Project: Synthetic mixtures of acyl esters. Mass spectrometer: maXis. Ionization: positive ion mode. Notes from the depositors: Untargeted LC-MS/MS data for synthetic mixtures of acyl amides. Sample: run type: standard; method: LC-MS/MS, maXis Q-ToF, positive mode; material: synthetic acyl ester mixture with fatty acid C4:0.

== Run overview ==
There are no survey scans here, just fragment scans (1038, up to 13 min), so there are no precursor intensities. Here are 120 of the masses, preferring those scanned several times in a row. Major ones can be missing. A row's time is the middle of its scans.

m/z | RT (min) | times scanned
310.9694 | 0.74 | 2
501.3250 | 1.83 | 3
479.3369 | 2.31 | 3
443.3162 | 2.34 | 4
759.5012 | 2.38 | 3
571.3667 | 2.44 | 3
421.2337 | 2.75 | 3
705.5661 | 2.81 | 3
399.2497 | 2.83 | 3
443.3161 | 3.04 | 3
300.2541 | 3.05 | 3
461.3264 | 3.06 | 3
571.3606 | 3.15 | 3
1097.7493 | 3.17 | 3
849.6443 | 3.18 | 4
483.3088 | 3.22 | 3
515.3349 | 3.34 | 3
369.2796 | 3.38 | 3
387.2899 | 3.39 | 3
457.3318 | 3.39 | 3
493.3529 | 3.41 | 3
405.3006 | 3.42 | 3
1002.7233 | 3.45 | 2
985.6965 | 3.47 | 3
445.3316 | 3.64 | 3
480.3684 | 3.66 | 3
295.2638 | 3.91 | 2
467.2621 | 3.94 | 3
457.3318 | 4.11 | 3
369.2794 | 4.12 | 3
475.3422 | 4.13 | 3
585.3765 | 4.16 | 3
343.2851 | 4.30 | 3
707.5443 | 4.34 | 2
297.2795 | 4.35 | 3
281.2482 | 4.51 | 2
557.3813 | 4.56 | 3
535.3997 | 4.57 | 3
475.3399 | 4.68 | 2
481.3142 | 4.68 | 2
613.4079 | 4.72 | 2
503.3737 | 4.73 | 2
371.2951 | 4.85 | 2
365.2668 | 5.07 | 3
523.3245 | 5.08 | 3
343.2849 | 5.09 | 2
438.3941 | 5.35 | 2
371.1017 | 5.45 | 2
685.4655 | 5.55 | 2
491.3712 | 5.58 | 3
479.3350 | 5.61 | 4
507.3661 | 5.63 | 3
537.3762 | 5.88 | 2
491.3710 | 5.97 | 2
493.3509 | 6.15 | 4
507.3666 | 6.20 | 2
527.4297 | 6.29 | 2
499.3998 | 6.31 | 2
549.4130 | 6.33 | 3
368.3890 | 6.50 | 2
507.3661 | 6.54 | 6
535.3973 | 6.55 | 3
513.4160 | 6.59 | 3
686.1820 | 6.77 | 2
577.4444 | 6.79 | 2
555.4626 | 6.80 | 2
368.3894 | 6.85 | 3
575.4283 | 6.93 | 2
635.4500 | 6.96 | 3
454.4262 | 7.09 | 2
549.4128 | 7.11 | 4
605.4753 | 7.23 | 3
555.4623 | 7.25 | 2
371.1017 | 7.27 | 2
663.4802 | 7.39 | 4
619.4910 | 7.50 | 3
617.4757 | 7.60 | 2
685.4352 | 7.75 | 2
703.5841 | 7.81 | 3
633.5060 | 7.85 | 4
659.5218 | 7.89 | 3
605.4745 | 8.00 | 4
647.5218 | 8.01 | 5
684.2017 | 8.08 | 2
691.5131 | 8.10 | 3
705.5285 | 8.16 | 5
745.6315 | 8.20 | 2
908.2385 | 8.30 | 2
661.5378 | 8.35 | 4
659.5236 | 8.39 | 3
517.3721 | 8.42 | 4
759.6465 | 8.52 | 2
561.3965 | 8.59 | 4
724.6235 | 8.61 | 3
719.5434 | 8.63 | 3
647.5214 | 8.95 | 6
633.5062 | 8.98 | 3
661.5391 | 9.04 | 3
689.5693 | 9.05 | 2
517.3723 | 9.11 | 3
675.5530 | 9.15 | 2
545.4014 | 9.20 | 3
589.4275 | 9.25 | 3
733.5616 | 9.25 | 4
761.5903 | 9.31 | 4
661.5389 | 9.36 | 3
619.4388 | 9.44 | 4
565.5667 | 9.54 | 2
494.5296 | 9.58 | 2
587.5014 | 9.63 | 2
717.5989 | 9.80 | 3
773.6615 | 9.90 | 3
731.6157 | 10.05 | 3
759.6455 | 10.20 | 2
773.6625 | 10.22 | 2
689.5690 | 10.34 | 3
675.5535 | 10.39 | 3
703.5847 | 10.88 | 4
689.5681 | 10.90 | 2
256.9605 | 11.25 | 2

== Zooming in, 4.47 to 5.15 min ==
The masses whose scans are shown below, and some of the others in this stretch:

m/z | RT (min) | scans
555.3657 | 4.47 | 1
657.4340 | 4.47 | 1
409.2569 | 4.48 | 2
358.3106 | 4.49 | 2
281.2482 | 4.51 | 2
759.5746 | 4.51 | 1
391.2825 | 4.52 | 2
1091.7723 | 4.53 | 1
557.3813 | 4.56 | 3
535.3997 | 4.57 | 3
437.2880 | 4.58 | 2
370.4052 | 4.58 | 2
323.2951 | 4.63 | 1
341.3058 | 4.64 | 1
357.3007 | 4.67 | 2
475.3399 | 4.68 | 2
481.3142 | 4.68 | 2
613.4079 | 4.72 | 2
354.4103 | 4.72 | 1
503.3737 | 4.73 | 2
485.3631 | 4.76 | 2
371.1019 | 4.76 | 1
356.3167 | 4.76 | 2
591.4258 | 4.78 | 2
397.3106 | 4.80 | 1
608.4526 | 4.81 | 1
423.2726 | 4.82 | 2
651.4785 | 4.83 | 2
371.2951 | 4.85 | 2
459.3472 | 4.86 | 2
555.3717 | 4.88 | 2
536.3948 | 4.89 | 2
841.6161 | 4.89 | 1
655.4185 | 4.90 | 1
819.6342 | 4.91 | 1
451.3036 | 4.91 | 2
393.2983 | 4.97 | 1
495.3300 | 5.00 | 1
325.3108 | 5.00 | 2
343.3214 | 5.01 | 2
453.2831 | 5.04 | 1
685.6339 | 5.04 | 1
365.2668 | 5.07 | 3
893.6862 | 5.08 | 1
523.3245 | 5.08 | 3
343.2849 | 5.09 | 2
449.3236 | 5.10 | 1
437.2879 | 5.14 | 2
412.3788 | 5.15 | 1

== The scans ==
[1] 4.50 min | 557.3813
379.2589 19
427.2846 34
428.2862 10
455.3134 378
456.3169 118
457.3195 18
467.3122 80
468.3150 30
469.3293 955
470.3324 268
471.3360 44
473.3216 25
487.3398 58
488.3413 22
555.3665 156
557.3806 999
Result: C32H54NaO6+; most likely C32H54O6 as [M+Na]+. No structure assigned. Estimated probability 0.96.

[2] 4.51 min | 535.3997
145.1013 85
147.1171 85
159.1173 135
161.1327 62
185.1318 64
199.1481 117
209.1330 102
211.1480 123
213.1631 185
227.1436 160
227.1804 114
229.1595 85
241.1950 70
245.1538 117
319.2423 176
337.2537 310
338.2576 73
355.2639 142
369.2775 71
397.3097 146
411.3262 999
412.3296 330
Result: Comes out with scan 1, and together they fit one molecule, C32H54O6, as [M+Na]+ there and [M+H]+ here. That would make the ion C32H55O6+.

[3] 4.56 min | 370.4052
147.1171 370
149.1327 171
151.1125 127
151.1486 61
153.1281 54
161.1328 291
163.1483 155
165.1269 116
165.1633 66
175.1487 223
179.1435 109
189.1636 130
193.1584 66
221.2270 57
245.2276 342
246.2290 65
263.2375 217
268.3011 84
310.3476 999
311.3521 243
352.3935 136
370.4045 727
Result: Precursor loses H2O to 352.3935. Best ion formula, uncertain: C24H52NO+.

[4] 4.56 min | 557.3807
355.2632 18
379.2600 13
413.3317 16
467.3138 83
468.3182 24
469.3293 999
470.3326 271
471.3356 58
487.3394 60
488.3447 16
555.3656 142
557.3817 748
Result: C32H54NaO6+; most likely C32H54O6 as [M+Na]+. No structure assigned. Estimated probability 0.98.

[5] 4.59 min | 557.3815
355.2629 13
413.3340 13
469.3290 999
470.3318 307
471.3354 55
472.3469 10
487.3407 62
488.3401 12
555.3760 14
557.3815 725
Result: C32H54NaO6+; most likely C32H54O6 as [M+Na]+. No structure assigned. Estimated probability 0.98.

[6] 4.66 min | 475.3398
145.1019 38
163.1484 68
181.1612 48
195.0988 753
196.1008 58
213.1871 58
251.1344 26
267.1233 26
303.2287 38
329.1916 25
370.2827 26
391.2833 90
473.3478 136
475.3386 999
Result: Best ion formula, uncertain: C27H48NaO5+. Estimated probability 0.81.

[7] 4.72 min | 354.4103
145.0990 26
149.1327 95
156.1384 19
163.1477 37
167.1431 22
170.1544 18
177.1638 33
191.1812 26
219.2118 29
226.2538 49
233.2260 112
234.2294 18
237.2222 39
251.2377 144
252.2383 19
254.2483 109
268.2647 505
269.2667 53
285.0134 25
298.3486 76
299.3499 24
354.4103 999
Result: Best ion formula, uncertain: C24H52N+. A better scan would help confirm this.

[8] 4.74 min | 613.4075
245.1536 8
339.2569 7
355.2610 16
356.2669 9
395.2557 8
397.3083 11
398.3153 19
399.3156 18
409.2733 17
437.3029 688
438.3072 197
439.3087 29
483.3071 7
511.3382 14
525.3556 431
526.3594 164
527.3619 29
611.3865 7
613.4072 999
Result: C35H58NaO7+; most likely C35H58O7 as [M+Na]+. No structure assigned. A better scan would help confirm this. Estimated probability 0.87.

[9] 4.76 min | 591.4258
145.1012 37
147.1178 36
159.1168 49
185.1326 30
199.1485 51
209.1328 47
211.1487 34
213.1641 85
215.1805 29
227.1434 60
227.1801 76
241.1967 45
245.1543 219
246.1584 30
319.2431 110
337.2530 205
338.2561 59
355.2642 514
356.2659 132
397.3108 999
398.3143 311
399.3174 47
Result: Comes out with scan 8, and together they fit one molecule, C35H58O7, as [M+Na]+ there and [M+H]+ here. The ion is then C35H59O7+.

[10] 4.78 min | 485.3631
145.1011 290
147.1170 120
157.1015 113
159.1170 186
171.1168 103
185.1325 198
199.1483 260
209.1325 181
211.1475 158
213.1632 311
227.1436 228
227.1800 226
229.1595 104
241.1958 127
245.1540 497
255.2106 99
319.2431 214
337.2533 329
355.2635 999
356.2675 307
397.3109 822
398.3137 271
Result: C31H49O4+; most likely C31H52O6 as [M+H-2H2O]+. No structure assigned. Estimated probability 0.82. Likely class: Steroids and steroid derivatives.

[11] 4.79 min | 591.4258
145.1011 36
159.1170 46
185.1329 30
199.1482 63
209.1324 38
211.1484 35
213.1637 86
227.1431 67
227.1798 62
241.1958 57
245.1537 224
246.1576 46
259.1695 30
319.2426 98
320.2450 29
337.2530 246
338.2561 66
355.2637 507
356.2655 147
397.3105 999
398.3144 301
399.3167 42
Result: Elutes with scan 8, and together they fit one molecule, C35H58O7, as [M+Na]+ there and [M+H]+ here. That would make the ion C35H59O7+.

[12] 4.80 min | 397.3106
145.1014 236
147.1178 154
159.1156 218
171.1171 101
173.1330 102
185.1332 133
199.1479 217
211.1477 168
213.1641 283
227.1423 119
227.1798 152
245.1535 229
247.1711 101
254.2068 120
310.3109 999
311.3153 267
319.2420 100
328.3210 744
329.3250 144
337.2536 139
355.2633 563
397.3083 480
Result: Precursor loses C3H6 to 355.2633. Best ion formula, uncertain: C27H41O2+.

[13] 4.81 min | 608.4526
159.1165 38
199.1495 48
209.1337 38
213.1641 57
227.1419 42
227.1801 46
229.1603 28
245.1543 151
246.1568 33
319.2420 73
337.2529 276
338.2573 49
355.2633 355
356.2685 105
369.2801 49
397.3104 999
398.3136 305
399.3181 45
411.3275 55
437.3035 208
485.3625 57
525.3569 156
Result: Best ion formula, uncertain: C35H62NO7+. Another ion of the same compound would help confirm this. Much of the strong signal is not assigned to this ion.

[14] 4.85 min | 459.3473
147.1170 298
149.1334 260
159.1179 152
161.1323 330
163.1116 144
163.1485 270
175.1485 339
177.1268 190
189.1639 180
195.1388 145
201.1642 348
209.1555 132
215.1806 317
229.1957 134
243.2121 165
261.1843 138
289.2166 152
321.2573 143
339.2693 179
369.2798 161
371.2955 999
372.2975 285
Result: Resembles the [M+H-H2O]+ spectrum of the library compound (COC(=O)CCC(C)C1CCC2C3C(O)CC4CC(O)CCC4(C)C3CCC12C, m/z 389.3050); the precursor differs by +C4H6O. That gives C29H47O4+. The link is tentative.

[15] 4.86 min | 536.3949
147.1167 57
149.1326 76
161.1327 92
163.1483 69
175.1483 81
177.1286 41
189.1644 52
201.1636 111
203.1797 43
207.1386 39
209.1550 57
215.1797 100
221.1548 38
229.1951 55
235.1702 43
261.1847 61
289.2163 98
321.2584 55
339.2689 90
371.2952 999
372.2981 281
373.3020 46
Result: C31H54NO6+; most likely C31H50O6 as [M+NH4]+. No structure assigned. Estimated probability 0.91. Likely class: Steroids and steroid derivatives.

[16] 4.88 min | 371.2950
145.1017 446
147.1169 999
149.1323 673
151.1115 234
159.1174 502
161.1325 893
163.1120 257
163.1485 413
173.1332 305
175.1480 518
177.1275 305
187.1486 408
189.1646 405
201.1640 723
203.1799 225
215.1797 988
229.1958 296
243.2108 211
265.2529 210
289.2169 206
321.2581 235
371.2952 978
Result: Ion formula C25H39O2+; adduct and structure open. Estimated probability 1.00. Likely class: Steroids and steroid derivatives.

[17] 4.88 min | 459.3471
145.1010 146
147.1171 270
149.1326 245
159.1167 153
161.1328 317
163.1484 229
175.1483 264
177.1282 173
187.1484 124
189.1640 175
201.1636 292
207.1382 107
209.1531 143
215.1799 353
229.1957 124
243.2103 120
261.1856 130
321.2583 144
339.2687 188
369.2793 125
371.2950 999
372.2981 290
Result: Level 3: related to the [M+H-H2O]+ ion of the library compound, COC(=O)CCC(C)C1CCC2C3C(O)CC4CC(O)CCC4(C)C3CCC12C, with +C4H6O (+70.0419 Da). Ion formula C29H47O4+. The formula is firmer than the structure.

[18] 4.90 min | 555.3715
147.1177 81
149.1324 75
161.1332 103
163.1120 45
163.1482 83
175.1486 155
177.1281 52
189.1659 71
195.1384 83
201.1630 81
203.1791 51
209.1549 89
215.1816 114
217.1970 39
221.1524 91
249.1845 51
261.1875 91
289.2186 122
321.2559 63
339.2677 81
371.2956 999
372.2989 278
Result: Fragments with one fitting formula: 163.1482 C12H19+, 149.1324 C11H17+.

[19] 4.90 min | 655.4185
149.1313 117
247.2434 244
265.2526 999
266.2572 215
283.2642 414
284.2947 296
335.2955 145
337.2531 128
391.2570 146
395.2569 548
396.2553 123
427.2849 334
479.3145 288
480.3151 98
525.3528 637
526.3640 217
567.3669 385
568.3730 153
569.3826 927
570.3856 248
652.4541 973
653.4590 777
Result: Best ion formula, uncertain: C37H60NaO8+. Estimated probability 0.80.

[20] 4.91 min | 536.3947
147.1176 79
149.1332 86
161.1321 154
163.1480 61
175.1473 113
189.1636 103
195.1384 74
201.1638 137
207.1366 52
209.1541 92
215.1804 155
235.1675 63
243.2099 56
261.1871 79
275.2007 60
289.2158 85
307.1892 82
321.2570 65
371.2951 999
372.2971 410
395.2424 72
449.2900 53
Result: C31H54NO6+; most likely C31H50O6 as [M+NH4]+. No structure assigned. Estimated probability 0.90. Likely class: Steroids and steroid derivatives.

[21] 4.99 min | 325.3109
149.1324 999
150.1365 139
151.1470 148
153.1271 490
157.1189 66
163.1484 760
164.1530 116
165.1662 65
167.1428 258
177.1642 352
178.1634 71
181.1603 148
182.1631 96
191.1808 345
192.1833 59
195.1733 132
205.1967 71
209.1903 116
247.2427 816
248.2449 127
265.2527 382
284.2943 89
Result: C21H41O2+; most likely C21H40O2 as [M+H]+. No structure assigned. Estimated probability 0.91. Likely class: Fatty Acyls.

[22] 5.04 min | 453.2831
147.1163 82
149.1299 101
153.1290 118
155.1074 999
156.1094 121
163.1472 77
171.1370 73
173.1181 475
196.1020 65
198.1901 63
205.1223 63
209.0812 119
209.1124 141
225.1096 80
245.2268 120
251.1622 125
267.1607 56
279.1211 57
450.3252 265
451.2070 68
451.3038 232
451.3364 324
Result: Fragments with one fitting formula: 163.1472 C12H19+, 147.1163 C11H15+.

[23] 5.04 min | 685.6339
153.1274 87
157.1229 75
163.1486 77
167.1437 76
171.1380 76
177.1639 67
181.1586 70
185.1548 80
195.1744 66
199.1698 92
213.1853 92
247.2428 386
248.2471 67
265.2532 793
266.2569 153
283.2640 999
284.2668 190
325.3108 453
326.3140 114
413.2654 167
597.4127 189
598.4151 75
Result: Ion formula C42H85O6+; adduct and structure open.

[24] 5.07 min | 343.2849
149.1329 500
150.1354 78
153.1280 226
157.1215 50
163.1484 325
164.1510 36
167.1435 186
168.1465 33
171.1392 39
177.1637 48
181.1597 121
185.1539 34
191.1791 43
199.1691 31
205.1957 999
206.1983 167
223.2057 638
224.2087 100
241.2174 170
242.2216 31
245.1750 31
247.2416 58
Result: Ion formula C20H39O4+; adduct and structure open. Estimated probability 1.00. Likely class: Fatty Acyls.

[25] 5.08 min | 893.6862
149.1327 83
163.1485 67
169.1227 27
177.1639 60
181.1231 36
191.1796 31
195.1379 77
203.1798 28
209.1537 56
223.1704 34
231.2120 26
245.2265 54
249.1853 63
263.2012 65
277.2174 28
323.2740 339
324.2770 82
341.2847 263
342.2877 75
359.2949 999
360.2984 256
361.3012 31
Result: Best ion formula, uncertain: C56H93O8+. Estimated probability 0.58.
Structure candidates for C28H46O4 [2M+H]+, most likely first:
  C=COCCOC1CC2C(CCC3CCCCC32C)C2CCC(C(C)CCC(=O)O)C12C, p=0.18
  CC(C)C(=O)OC1CCC2(C)C(CCC3C2CCC2(C)C(C(C)CCC(=O)O)CCC32)C1, p=0.07
  other, p=0.75

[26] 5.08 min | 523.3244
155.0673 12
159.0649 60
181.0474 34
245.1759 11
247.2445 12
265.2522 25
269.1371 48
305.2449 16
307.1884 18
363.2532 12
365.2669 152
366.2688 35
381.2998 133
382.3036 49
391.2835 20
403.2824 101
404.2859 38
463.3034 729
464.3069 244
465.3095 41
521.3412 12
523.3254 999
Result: Precursor loses C2H4O2 to 463.3034. Tentatively 2,3-diacetyloxypropyl 12-acetyloxyoctadecanoate, CCCCCCC(CCCCCCCCCCC(=O)OCC(COC(C)=O)OC(C)=O)OC(C)=O or a related isomer (C27H48O8, [M+Na]+). Estimated probability 0.51.
Structure candidates for C27H48O8 [M+Na]+, most likely first:
  2,3-diacetyloxypropyl 12-acetyloxyoctadecanoate, CCCCCCC(CCCCCCCCCCC(=O)OCC(COC(C)=O)OC(C)=O)OC(C)=O, p=0.37
  1,3-diacetyloxypropan-2-yl 12-acetyloxyoctadecanoate, CCCCCCC(CCCCCCCCCCC(=O)OC(COC(C)=O)COC(C)=O)OC(C)=O, p=0.07
  CCCCCCCC(CCCCCCCCCC(=O)OCC(COC(C)=O)OC(C)=O)OC(C)=O, p=0.06
  2,3-diacetyloxypropyl 3-acetyloxyoctadecanoate, CCCCCCCCCCCCCCCC(CC(=O)OCC(COC(C)=O)OC(C)=O)OC(C)=O, p=0.03
  other, p=0.47

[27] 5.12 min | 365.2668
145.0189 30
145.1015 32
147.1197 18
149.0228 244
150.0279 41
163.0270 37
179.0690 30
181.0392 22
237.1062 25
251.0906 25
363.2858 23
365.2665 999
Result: Best ion formula, uncertain: C20H38NaO4+. Another ion of the same compound would help confirm this.

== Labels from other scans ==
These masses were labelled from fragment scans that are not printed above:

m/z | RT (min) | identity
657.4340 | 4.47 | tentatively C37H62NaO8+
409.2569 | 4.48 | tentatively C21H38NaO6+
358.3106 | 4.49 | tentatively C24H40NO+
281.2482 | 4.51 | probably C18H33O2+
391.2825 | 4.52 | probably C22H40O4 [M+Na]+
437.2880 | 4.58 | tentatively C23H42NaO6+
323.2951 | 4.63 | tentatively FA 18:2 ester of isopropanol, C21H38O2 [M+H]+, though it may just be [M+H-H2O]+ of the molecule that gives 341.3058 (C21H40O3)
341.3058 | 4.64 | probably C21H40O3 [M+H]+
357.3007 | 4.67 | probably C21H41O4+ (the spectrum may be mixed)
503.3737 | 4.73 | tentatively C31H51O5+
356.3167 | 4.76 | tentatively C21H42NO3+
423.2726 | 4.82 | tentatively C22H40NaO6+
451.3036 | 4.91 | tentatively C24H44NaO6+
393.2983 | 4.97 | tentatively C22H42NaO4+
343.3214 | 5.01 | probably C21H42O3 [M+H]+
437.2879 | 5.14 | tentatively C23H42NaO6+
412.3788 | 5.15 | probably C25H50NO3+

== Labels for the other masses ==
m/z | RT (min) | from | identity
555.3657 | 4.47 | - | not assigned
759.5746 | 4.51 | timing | probably [2M+Na]+ of the molecule that gives 391.2825 (C22H40O4)
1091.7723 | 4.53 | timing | probably [2M+Na]+ of the molecule that gives 535.3997 (C32H54O6)
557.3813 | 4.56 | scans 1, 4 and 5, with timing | probably [M+Na]+ of the molecule that gives 535.3997 (C32H54O6)
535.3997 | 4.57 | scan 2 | probably C32H54O6 [M+H]+ (the spectrum may be mixed)
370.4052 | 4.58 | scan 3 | tentatively C24H52NO+
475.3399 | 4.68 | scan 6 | tentatively C27H48NaO5+
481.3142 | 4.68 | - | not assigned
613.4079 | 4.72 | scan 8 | probably C35H58O7 [M+Na]+
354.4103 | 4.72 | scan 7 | tentatively C24H52N+
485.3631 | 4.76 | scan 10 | probably C31H52O6 [M+H-2H2O]+
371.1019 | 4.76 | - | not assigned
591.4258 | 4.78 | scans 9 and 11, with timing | probably [M+H]+ of the molecule that gives 613.4079 (C35H58O7)
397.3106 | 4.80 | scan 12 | tentatively C27H41O2+
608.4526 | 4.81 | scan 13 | tentatively C35H62NO7+ (the spectrum may be mixed)
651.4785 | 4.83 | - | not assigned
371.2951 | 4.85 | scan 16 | C25H39O2+
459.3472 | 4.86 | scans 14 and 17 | C29H47O4+
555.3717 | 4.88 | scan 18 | not assigned
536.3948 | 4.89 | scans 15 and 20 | probably C31H50O6 [M+NH4]+
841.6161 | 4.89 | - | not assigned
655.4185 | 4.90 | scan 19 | tentatively C37H60NaO8+
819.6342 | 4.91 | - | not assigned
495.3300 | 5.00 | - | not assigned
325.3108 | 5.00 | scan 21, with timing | probably [M+H-H2O]+ of the molecule that gives 343.3214 (C21H42O3)
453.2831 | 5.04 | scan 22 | not assigned
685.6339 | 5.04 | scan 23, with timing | probably [2M+H]+ of the molecule that gives 343.3214 (C21H42O3)
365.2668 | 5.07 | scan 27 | tentatively C20H38NaO4+
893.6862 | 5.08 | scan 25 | tentatively C56H93O8+
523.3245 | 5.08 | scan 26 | tentatively 2,3-diacetyloxypropyl 12-acetyloxyoctadecanoate or an isomer, C27H48O8 [M+Na]+
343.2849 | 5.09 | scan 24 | C20H39O4+
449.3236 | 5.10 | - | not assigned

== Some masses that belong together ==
- At 4.52 min, 2 masses probably come from one molecule, C22H40O4: 391.2825 [M+Na]+ and 759.5746 [2M+Na]+.
- At 4.57 min, 3 masses probably come from one molecule, C32H54O6: 535.3997 [M+H]+, 557.3813 [M+Na]+ and 1091.7723 [2M+Na]+.
- At 4.72 min, 2 masses probably come from one molecule, C35H58O7: 613.4079 [M+Na]+ and 591.4258 [M+H]+.
- At 5.01 min, 3 masses probably come from one molecule, C21H42O3: 343.3214 [M+H]+, 325.3108 [M+H-H2O]+ and 685.6339 [2M+H]+.